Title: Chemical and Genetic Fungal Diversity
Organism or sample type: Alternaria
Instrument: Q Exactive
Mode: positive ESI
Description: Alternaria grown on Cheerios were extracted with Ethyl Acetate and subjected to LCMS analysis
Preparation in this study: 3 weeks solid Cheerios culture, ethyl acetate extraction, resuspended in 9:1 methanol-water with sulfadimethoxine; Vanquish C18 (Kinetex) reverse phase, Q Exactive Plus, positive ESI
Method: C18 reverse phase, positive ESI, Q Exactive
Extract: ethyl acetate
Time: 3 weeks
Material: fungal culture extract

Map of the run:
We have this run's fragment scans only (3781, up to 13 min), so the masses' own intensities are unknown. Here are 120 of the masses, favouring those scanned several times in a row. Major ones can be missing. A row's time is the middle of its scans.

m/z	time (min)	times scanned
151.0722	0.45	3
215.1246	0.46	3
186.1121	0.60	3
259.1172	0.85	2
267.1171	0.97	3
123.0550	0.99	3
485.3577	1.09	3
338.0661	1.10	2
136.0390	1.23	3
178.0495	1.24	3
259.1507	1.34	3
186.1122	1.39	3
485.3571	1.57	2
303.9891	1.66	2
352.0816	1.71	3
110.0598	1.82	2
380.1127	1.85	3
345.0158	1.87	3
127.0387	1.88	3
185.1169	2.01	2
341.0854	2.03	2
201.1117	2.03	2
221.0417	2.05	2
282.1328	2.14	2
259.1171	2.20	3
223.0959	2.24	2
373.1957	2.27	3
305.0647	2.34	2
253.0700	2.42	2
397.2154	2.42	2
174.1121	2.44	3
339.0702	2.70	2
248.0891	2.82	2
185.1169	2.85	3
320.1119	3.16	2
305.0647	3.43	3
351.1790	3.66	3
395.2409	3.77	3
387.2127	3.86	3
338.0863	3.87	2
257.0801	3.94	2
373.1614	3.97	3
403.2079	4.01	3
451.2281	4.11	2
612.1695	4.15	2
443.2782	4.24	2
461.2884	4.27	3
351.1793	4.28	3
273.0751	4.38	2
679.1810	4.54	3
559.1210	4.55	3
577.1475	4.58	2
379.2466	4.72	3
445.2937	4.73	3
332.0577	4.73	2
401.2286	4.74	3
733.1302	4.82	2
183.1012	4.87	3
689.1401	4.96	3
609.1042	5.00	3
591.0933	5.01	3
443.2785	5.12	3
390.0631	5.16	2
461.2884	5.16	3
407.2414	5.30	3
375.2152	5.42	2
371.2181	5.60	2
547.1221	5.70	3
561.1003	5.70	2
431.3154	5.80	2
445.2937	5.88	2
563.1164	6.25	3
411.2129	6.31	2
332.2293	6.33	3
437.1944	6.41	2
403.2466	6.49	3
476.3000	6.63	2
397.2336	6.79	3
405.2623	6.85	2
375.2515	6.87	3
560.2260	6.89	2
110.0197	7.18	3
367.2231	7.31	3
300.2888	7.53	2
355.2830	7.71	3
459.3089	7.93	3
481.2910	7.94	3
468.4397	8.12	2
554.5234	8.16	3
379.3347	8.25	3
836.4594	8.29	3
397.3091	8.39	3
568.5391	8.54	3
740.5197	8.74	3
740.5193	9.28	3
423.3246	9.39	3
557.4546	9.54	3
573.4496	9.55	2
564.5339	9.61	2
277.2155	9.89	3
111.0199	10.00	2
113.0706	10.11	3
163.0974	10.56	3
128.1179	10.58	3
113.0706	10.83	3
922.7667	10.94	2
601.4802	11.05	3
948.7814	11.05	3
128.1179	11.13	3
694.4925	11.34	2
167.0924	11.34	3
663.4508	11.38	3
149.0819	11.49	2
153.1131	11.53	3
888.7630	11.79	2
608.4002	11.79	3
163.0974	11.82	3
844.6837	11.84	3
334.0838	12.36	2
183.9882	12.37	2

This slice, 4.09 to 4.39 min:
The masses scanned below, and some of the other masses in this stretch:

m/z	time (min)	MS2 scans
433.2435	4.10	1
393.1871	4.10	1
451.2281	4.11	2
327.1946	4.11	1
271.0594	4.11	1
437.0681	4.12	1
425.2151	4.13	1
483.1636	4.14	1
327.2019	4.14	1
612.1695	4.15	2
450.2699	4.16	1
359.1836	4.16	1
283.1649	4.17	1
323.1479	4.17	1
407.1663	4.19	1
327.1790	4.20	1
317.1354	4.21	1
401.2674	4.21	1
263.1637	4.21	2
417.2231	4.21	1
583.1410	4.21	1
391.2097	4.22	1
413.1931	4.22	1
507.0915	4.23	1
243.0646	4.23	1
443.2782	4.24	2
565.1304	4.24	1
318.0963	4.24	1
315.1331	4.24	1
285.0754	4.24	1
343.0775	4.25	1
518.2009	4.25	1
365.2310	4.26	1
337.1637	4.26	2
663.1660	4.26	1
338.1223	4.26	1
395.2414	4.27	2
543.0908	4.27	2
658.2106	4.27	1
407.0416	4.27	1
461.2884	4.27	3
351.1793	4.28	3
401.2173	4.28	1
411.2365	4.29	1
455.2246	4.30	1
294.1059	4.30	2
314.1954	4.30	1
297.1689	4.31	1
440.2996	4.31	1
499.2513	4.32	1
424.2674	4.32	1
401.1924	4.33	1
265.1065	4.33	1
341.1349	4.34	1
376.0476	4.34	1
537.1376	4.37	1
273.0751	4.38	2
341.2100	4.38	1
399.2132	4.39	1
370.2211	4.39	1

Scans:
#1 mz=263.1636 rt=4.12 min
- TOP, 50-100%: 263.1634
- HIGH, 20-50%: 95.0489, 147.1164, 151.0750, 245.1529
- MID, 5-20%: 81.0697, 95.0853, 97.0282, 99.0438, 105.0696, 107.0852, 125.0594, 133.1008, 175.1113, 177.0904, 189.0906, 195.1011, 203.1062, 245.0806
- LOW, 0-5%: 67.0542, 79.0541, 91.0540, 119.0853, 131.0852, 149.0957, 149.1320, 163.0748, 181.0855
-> Ion formula C16H23O3+; adduct and structure open. Estimated probability 1.00.
Assigned peaks: 263.1634 precursor | 245.1529 C16H21O2+ (H2O lost) | 203.1062 C13H15O2+ (C3H8O lost) | 195.1011 C11H15O3+ (C5H8 lost) | 189.0906 C12H13O2+ (C4H10O lost) | 181.0855 C10H13O3+ (C6H10 lost) | 177.0904 C11H13O2+ (C5H10O lost) | 175.1113 C12H15O+ (C4H8O2 lost) | 163.0748 C10H11O2+ | 151.0750 C9H11O2+ | 149.1320 C11H17+ | 149.0957 C10H13O+ | 147.1164 C11H15+ | 133.1008 C10H13+ | 131.0852 C10H11+ | 125.0594 C7H9O2+ | 119.0853 C9H11+ | 107.0852 C8H11+ | 105.0696 C8H9+ | 99.0438 C5H7O2+ | 97.0282 C5H5O2+ | 95.0853 C7H11+ | 95.0489 C6H7O+ | 91.0540 C7H7+ | 81.0697 C6H9+ | 79.0541 C6H7+ | 67.0542 C5H7+

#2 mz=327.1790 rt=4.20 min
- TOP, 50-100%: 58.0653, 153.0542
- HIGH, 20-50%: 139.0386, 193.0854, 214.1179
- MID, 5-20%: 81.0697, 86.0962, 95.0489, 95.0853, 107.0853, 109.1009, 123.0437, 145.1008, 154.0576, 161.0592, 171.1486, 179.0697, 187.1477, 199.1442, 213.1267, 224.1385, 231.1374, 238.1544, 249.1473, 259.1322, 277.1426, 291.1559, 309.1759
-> Likely formula C17H26O6 ([M+H]+, ion C17H27O6+). A better scan would help confirm this. Estimated probability 0.86.
Assigned peaks: 277.1426 C16H21O4+ | 259.1322 C16H19O3+ | 249.1473 C15H21O3+ (C2H6O3 lost) | 231.1374 C15H19O2+ | 213.1267 C15H17O+ | 193.0854 C11H13O3+ | 187.1477 C14H19+ | 179.0697 C10H11O3+ | 161.0592 C10H9O2+ | 153.0542 C8H9O3+ | 145.1008 C11H13+ | 139.0386 C7H7O3+ | 123.0437 C7H7O2+ | 109.1009 C8H13+ | 107.0853 C8H11+ | 95.0853 C7H11+ | 95.0489 C6H7O+ | 81.0697 C6H9+

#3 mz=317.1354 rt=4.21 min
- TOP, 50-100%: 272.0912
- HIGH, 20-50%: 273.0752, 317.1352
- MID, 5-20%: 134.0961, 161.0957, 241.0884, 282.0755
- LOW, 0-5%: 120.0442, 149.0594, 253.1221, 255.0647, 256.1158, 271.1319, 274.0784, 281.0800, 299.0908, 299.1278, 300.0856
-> Ion formula C16H22NaO5+; adduct and structure open. This ion alone may not settle the call. Much of the strong signal is not assigned to this ion.

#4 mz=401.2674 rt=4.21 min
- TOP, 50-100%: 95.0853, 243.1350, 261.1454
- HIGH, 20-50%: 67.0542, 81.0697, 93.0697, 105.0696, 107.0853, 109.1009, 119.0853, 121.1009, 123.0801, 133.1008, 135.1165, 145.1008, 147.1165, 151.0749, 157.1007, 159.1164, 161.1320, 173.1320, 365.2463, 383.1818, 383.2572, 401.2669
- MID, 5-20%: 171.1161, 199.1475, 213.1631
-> Ion formula C25H37O4+; adduct and structure open. Estimated probability 1.00.
Assigned peaks: 401.2669 precursor | 383.2572 C25H35O3+ (H2O lost) | 365.2463 C25H33O2+ (2 H2O lost) | 213.1631 C16H21+ | 199.1475 C15H19+ | 173.1320 C13H17+ | 171.1161 C13H15+ | 161.1320 C12H17+ | 159.1164 C12H15+ | 157.1007 C12H13+ | 151.0749 C9H11O2+ | 147.1165 C11H15+ | 145.1008 C11H13+ | 135.1165 C10H15+ | 133.1008 C10H13+ | 123.0801 C8H11O+ | 119.0853 C9H11+ | 109.1009 C8H13+ | 107.0853 C8H11+ | 105.0696 C8H9+ | 95.0853 C7H11+ | 93.0697 C7H9+ | 81.0697 C6H9+ | 67.0542 C5H7+

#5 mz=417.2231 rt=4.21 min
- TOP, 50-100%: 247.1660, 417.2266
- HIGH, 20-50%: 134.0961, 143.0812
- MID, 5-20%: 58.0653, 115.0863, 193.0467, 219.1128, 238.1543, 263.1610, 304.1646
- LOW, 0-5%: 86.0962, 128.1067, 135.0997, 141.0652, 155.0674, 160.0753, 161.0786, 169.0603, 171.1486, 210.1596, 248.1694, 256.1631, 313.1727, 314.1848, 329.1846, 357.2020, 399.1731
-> Tentative formulas, best first: C20H29N6O4+, score 0.64. If right, neutral C20H28N6O4, [M+H]+. Assuming C20H29N6O4+: assigned ions: 357.2020 C18H25N6O2+, 304.1646 C16H22N3O3+, 263.1610 C12H19N6O+, 247.1660 C12H19N6+, 238.1543 C12H20N3O2+, 219.1128 C12H15N2O2+, 193.0467 C6H5N6O2+, 169.0603 C7H9N2O3+, 160.0753 C10H10NO+, 143.0812 C6H11N2O2+, 134.0961 C9H12N+, 128.1067 C7H14NO+, 115.0863 C5H11N2O+, 86.0962 C5H12N+, 58.0653 C3H8N+. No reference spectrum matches.

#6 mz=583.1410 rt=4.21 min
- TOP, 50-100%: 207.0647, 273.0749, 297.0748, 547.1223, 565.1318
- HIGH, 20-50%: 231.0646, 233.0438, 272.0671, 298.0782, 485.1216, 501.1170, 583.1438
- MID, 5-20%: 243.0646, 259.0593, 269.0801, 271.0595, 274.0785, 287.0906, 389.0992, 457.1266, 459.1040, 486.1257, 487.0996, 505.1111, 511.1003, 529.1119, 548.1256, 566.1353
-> Likely formula C29H26O13 ([M+H]+, ion C29H27O13+). Estimated probability 0.88.
Assigned peaks: 583.1438 precursor | 565.1318 C29H25O12+ (H2O lost) | 547.1223 C29H23O11+ (2 H2O lost) | 529.1119 C29H21O10+ (3 H2O lost) | 511.1003 C29H19O9+ | 505.1111 C27H21O10+ (C2H6O3 lost) | 501.1170 C28H21O9+ | 487.0996 C27H19O9+ | 485.1216 C28H21O8+ | 457.1266 C27H21O7+ | 297.0748 C17H13O5+ | 287.0906 C16H15O5+ | 273.0749 C15H13O5+ | 272.0671 C15H12O5+• | 271.0595 C15H11O5+ | 269.0801 C16H13O4+ | 259.0593 C14H11O5+ | 243.0646 C14H11O4+ | 233.0438 C12H9O5+ | 231.0646 C13H11O4+ | 207.0647 C11H11O4+

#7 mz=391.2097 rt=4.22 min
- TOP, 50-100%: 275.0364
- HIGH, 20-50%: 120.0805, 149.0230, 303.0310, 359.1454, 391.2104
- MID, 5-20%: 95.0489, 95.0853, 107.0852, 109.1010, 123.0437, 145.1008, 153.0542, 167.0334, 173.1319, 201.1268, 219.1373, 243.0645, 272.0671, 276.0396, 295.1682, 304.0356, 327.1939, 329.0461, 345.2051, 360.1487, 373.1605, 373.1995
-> Losses from the precursor: CH2O2 to 345.2051. Small ions: 173.1319 C13H17+, 153.0542 C8H9O3+, 145.1008 C11H13+, 123.0437 C7H7O2+, 120.0805 C8H10N+, 109.1010 C8H13+, 107.0852 C8H11+, 95.0853 C7H11+, 95.0489 C6H7O+. No confident formula. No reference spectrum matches.

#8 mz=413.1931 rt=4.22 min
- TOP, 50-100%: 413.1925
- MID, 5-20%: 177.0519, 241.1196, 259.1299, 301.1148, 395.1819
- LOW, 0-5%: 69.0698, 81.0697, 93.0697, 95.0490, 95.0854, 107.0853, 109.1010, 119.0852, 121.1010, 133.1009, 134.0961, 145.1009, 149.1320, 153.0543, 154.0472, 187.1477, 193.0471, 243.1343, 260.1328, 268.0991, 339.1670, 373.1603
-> Likely formula C22H30O6 ([M+Na]+, ion C22H30NaO6+). Estimated probability 0.90.
Assigned peaks: 413.1925 precursor | 395.1819 C22H28NaO5+ (H2O lost) | 373.1603 C19H26NaO6+ (C3H4 lost) | 259.1299 C14H20NaO3+ | 243.1343 C14H20NaO2+ | 241.1196 C14H18NaO2+ | 193.0471 C8H10NaO4+ | 187.1477 C14H19+ | 177.0519 C8H10NaO3+ | 153.0543 C8H9O3+ | 149.1320 C11H17+ | 145.1009 C11H13+ | 133.1009 C10H13+ | 119.0852 C9H11+ | 109.1010 C8H13+ | 107.0853 C8H11+ | 95.0854 C7H11+ | 95.0490 C6H7O+ | 93.0697 C7H9+ | 81.0697 C6H9+ | 69.0698 C5H9+

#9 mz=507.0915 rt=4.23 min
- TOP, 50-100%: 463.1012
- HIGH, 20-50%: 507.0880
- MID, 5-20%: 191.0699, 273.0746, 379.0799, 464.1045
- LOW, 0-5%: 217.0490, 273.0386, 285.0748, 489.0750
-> Ion formula probably C26H19O11+. Estimated probability 0.68.
Assigned peaks: 507.0880 precursor | 463.1012 C25H19O9+ (CO2 lost) | 379.0799 C21H15O7+ | 273.0746 C15H13O5+ | 273.0386 C14H9O6+ | 191.0699 C11H11O3+

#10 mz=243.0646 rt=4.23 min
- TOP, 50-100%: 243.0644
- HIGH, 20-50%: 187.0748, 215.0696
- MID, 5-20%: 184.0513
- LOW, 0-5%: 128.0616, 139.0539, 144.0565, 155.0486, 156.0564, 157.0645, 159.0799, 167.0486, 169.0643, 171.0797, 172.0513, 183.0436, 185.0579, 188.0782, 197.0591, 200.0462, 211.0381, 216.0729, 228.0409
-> Ion formula C14H11O4+; adduct and structure open. Estimated probability 1.00.
Assigned peaks: 243.0644 precursor | 215.0696 C13H11O3+ (CO lost) | 200.0462 C12H8O3+• | 197.0591 C13H9O2+ (CH2O2 lost) | 187.0748 C12H11O2+ (C2O2 lost) | 184.0513 C12H8O2+• | 183.0436 C12H7O2+ (C2H4O2 lost) | 169.0643 C12H9O+ (C2H2O3 lost) | 167.0486 C12H7O+ (C2H4O3 lost) | 159.0799 C11H11O+ (C3O3 lost) | 157.0645 C11H9O+ (C3H2O3 lost) | 155.0486 C11H7O+ (C3H4O3 lost) | 139.0539 C11H7+

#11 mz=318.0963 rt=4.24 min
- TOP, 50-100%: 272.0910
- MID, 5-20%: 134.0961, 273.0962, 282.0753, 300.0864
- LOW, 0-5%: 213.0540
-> Likely formula C16H15NO6 ([M+H]+, ion C16H16NO6+). Estimated probability 0.94.
Assigned peaks: 300.0864 C16H14NO5+ (H2O lost) | 282.0753 C16H12NO4+ (2 H2O lost) | 272.0910 C15H14NO4+ (CH2O2 lost) | 134.0961 C9H12N+

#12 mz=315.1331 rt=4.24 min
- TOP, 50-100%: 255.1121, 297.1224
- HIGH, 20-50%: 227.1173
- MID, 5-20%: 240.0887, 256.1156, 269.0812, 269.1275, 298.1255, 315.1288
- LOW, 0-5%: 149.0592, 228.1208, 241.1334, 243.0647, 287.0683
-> Likely formula C17H18N2O4 ([M+H]+, ion C17H19N2O4+). Estimated probability 0.96.
Assigned peaks: 297.1224 C17H17N2O3+ (H2O lost) | 269.1275 C16H17N2O2+ (CH2O2 lost) | 255.1121 C15H15N2O2+ (C2H4O2 lost) | 241.1334 C15H17N2O+ (C2H2O3 lost) | 227.1173 C14H15N2O+ (C3H4O3 lost)

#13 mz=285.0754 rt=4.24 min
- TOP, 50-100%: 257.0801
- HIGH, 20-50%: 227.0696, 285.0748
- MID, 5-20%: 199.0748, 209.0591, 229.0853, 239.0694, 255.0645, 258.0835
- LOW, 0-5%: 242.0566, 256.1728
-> Ion formula C16H13O5+; adduct and structure open. Estimated probability 1.00.
Assigned peaks: 285.0748 precursor | 257.0801 C15H13O4+ (CO lost) | 255.0645 C15H11O4+ (CH2O lost) | 239.0694 C15H11O3+ (CH2O2 lost) | 229.0853 C14H13O3+ (C2O2 lost) | 227.0696 C14H11O3+ (C2H2O2 lost) | 209.0591 C14H9O2+ (C2H4O3 lost) | 199.0748 C13H11O2+ (C3H2O3 lost)

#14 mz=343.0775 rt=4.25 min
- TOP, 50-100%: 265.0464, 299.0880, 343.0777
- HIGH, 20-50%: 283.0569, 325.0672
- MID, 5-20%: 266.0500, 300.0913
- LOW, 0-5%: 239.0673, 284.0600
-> Likely formula C16H16O7 ([M+Na]+, ion C16H16NaO7+). Estimated probability 0.96.
Assigned peaks: 343.0777 precursor | 325.0672 C16H14NaO6+ (H2O lost) | 299.0880 C15H16NaO5+ (CO2 lost) | 283.0569 C14H12NaO5+ (C2H4O2 lost) | 265.0464 C14H10NaO4+ (C2H6O3 lost) | 239.0673 C13H12NaO3+

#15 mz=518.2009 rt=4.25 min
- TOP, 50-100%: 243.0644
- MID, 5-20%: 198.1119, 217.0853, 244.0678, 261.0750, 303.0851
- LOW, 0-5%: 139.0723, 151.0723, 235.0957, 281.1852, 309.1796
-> Ion formula probably C26H32NO10+. This ion alone may not settle the call. Estimated probability 0.63.
Assigned peaks: 303.0851 C16H15O6+ | 261.0750 C14H13O5+ | 243.0644 C14H11O4+ | 217.0853 C13H13O3+ | 198.1119 C10H16NO3+

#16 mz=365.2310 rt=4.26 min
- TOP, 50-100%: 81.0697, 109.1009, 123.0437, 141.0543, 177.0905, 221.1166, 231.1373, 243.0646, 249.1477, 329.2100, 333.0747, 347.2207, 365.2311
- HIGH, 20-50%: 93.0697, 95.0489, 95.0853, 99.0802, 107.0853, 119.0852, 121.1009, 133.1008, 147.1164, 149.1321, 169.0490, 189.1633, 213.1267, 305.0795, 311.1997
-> Likely formula C21H32O5 ([M+H]+, ion C21H33O5+). Estimated probability 0.85.
Assigned peaks: 365.2311 precursor | 347.2207 C21H31O4+ (H2O lost) | 329.2100 C21H29O3+ (2 H2O lost) | 311.1997 C21H27O2+ (3 H2O lost) | 249.1477 C15H21O3+ | 231.1373 C15H19O2+ | 221.1166 C13H17O3+ | 189.1633 C14H21+ | 177.0905 C11H13O2+ | 169.0490 C8H9O4+ | 149.1321 C11H17+ | 147.1164 C11H15+ | 141.0543 C7H9O3+ | 133.1008 C10H13+ | 123.0437 C7H7O2+ | 119.0852 C9H11+ | 109.1009 C8H13+ | 107.0853 C8H11+ | 99.0802 C6H11O+ | 95.0853 C7H11+ | 95.0489 C6H7O+ | 93.0697 C7H9+ | 81.0697 C6H9+

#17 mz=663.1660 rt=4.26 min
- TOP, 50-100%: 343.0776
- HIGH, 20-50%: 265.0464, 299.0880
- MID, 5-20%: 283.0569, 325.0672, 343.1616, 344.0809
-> Appears at about the same time as scan 14, and together they fit one molecule, C16H16O7, as [M+Na]+ there and [2M+Na]+ here. So this ion is probably C32H32NaO14+.
Assigned peaks: 343.0776 C16H16NaO7+ | 325.0672 C16H14NaO6+ | 299.0880 C15H16NaO5+ | 283.0569 C14H12NaO5+ | 265.0464 C14H10NaO4+

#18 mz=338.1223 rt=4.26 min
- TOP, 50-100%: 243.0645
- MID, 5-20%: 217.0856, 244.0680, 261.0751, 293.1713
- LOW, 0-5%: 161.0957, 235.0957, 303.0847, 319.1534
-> Comes out with scan 14, and the two masses fit one molecule, C16H16O7, as [M+Na]+ there and [M+NH4]+ here. So this ion is probably C16H20NO7+.
Assigned peaks: 303.0847 C16H15O6+ (H2O + NH3 lost) | 261.0751 C14H13O5+ (C2H7NO2 lost) | 243.0645 C14H11O4+ | 217.0856 C13H13O3+

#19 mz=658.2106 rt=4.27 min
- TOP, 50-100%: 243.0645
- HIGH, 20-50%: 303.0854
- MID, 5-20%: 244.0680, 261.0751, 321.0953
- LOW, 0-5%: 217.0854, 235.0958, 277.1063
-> Ion formula C32H36NO14+; adduct and structure open. This ion alone may not settle the call. Estimated probability 0.96.
Assigned peaks: 321.0953 C16H17O7+ | 303.0854 C16H15O6+ | 261.0751 C14H13O5+ | 243.0645 C14H11O4+ | 217.0854 C13H13O3+

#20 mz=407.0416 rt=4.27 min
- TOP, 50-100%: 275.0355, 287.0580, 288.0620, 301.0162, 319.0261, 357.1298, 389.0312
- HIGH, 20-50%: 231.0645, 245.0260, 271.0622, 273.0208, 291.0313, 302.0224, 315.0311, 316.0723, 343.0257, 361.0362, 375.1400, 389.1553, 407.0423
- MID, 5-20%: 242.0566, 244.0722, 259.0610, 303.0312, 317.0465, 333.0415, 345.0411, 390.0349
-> Ion formula probably C18H15O9S+. Estimated probability 0.77.
Assigned peaks: 407.0423 precursor | 389.0312 C18H13O8S+ (H2O lost) | 361.0362 C17H13O7S+ (CH2O2 lost) | 345.0411 C17H13O6S+ (CH2O3 lost) | 343.0257 C17H11O6S+ (CH2O2 + H2O lost) | 333.0415 C16H13O6S+ (C2H2O3 lost) | 319.0261 C15H11O6S+ (C3H4O3 lost) | 317.0465 C16H13O5S+ (C2H2O4 lost) | 315.0311 C16H11O5S+ (C2H4O4 lost) | 303.0312 C15H11O5S+ | 301.0162 C15H9O5S+ | 291.0313 C14H11O5S+ | 288.0620 C15H12O6+• | 273.0208 C14H9O4S+ | 245.0260 C13H9O3S+ | 244.0722 C14H12O4+• | 242.0566 C14H10O4+• | 231.0645 C13H11O4+

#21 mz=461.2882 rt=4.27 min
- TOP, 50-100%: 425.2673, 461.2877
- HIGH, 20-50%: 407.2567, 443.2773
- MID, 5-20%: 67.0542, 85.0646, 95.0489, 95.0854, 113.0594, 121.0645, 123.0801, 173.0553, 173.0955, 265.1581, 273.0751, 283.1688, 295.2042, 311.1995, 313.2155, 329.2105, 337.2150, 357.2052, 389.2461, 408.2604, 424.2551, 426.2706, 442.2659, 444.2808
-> Likely formula C27H40O6 ([M+H]+, ion C27H41O6+). Estimated probability 0.78. Class: Steroids and steroid derivatives.
Assigned peaks: 461.2877 precursor | 443.2773 C27H39O5+ (H2O lost) | 425.2673 C27H37O4+ (2 H2O lost) | 407.2567 C27H35O3+ (3 H2O lost) | 389.2461 C27H33O2+ | 357.2052 C22H29O4+ | 329.2105 C21H29O3+ | 313.2155 C21H29O2+ | 311.1995 C21H27O2+ | 295.2042 C21H27O+ | 283.1688 C19H23O2+ | 173.0955 C12H13O+ | 123.0801 C8H11O+ | 121.0645 C8H9O+ | 113.0594 C6H9O2+ | 95.0854 C7H11+ | 95.0489 C6H7O+ | 85.0646 C5H9O+ | 67.0542 C5H7+

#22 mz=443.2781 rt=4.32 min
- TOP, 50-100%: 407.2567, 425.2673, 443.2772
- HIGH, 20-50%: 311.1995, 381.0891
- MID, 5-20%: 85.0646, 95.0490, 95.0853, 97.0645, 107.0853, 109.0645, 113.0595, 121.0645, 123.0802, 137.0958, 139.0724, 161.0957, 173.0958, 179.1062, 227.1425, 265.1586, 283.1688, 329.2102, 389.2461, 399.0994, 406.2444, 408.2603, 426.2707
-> Comes out with scan 21, and the two masses fit one molecule, C27H40O6, as [M+H]+ there and [M+H-H2O]+ here. That would make the ion C27H39O5+.
Assigned peaks: 443.2772 precursor | 425.2673 C27H37O4+ (H2O lost) | 407.2567 C27H35O3+ (2 H2O lost) | 389.2461 C27H33O2+ (3 H2O lost) | 329.2102 C21H29O3+ | 311.1995 C21H27O2+ | 283.1688 C19H23O2+ | 265.1586 C19H21O+ | 227.1425 C16H19O+ | 179.1062 C11H15O2+ | 173.0958 C12H13O+ | 161.0957 C11H13O+ | 137.0958 C9H13O+ | 123.0802 C8H11O+ | 121.0645 C8H9O+ | 113.0595 C6H9O2+ | 109.0645 C7H9O+ | 107.0853 C8H11+ | 97.0645 C6H9O+ | 95.0853 C7H11+ | 95.0490 C6H7O+ | 85.0646 C5H9O+

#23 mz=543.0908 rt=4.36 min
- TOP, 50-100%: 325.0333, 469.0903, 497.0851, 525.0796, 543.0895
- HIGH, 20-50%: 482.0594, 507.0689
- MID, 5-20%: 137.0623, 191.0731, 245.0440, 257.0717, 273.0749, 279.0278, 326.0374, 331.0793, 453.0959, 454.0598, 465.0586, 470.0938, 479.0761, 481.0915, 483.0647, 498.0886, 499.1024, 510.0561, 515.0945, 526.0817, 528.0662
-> Likely formula C29H18O11 ([M+H]+, ion C29H19O11+). Estimated probability 0.87.
Assigned peaks: 543.0895 precursor | 525.0796 C29H17O10+ (H2O lost) | 515.0945 C28H19O10+ (CO lost) | 507.0689 C29H15O9+ (2 H2O lost) | 499.1024 C28H19O9+ (CO2 lost) | 497.0851 C28H17O9+ (CH2O2 lost) | 481.0915 C28H17O8+ (CH2O3 lost) | 479.0761 C28H15O8+ (CH2O2 + H2O lost) | 469.0903 C27H17O8+ (C2H2O3 lost) | 453.0959 C27H17O7+ (C2H2O4 lost) | 325.0333 C17H9O7+ | 245.0440 C13H9O5+

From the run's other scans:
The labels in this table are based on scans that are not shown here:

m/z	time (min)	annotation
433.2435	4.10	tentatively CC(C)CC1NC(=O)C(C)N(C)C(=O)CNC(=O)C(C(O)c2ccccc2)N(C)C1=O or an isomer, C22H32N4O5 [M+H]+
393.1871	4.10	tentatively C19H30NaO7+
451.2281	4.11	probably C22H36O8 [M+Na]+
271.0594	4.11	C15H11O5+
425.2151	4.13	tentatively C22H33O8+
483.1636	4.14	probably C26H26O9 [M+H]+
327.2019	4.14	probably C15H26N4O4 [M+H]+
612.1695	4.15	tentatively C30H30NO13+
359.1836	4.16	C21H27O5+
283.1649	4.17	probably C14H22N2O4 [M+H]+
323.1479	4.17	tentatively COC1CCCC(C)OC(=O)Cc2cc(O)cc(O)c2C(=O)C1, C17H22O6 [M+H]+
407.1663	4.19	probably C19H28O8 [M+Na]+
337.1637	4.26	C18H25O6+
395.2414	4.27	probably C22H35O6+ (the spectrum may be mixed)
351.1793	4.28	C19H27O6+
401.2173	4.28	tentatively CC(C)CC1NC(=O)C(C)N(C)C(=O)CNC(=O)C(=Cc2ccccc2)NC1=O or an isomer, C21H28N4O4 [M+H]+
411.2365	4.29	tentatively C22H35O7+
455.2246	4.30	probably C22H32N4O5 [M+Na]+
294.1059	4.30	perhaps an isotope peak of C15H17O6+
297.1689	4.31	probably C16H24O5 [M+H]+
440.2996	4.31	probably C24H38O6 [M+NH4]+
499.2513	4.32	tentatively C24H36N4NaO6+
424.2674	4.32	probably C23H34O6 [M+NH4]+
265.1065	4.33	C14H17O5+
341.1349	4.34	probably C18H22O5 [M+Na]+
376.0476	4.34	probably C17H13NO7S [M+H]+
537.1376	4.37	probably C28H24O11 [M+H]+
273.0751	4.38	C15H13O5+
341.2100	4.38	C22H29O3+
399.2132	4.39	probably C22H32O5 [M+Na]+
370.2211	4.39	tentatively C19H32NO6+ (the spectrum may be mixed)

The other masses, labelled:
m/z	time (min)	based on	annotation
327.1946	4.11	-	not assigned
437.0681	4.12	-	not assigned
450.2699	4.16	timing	probably [M+NH4]+ of the molecule that gives 433.2435 (C22H32N4O5)
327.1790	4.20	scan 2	probably C17H26O6 [M+H]+
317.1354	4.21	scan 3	probably C16H22NaO5+ (the spectrum may be mixed)
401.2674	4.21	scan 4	C25H37O4+
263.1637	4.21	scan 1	C16H23O3+
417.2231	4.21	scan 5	not assigned
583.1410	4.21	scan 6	probably C29H26O13 [M+H]+
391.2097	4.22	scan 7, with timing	probably [M+H]+ of the molecule that gives 413.1931 (C22H30O6)
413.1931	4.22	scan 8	probably C22H30O6 [M+Na]+
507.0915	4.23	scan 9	tentatively C26H19O11+
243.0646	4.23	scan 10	C14H11O4+
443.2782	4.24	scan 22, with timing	probably [M+H-H2O]+ of the molecule that gives 461.2884 (C27H40O6)
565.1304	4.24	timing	probably [M+H-H2O]+ of the molecule that gives 583.1410 (C29H26O13)
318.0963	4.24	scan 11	probably C16H15NO6 [M+H]+
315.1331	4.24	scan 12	probably C17H18N2O4 [M+H]+
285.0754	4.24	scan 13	C16H13O5+
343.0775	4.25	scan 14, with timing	probably [M+Na]+ of the molecule that gives 338.1223 (C16H16O7)
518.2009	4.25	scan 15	tentatively C26H32NO10+
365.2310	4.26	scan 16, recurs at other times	probably C21H32O5 [M+H]+ (perhaps background, or a peak's tail)
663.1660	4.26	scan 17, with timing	probably [2M+Na]+ of the molecule that gives 338.1223 (C16H16O7)
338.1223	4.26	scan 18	probably C16H16O7 [M+NH4]+
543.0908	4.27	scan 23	probably C29H18O11 [M+H]+
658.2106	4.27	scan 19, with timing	probably [2M+NH4]+ of the molecule that gives 338.1223 (C16H16O7)
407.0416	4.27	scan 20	tentatively C18H15O9S+
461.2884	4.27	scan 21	probably C27H40O6 [M+H]+
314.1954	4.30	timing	probably [M+NH4]+ of the molecule that gives 297.1689 (C16H24O5)
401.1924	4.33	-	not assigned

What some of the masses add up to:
- At 4.10 min, 2 masses probably come from one molecule, tentatively CC(C)CC1NC(=O)C(C)N(C)C(=O)CNC(=O)C(C(O)c2ccccc2)N(C)C1=O or an isomer (C22H32N4O5): 433.2435 [M+H]+ and 450.2699 [M+NH4]+.
- At 4.21 min, 2 masses probably come from one molecule, C29H26O13: 583.1410 [M+H]+ and 565.1304 [M+H-H2O]+.
- At 4.22 min, 2 masses probably come from one molecule, C22H30O6: 413.1931 [M+Na]+ and 391.2097 [M+H]+.
- At 4.26 min, 4 masses probably come from one molecule, C16H16O7: 338.1223 [M+NH4]+, 343.0775 [M+Na]+, 663.1660 [2M+Na]+ and 658.2106 [2M+NH4]+.
- At 4.27 min, 2 masses probably come from one molecule, C27H40O6: 461.2884 [M+H]+ and 443.2782 [M+H-H2O]+.
- At 4.31 min, 2 masses probably come from one molecule, C16H24O5: 297.1689 [M+H]+ and 314.1954 [M+NH4]+.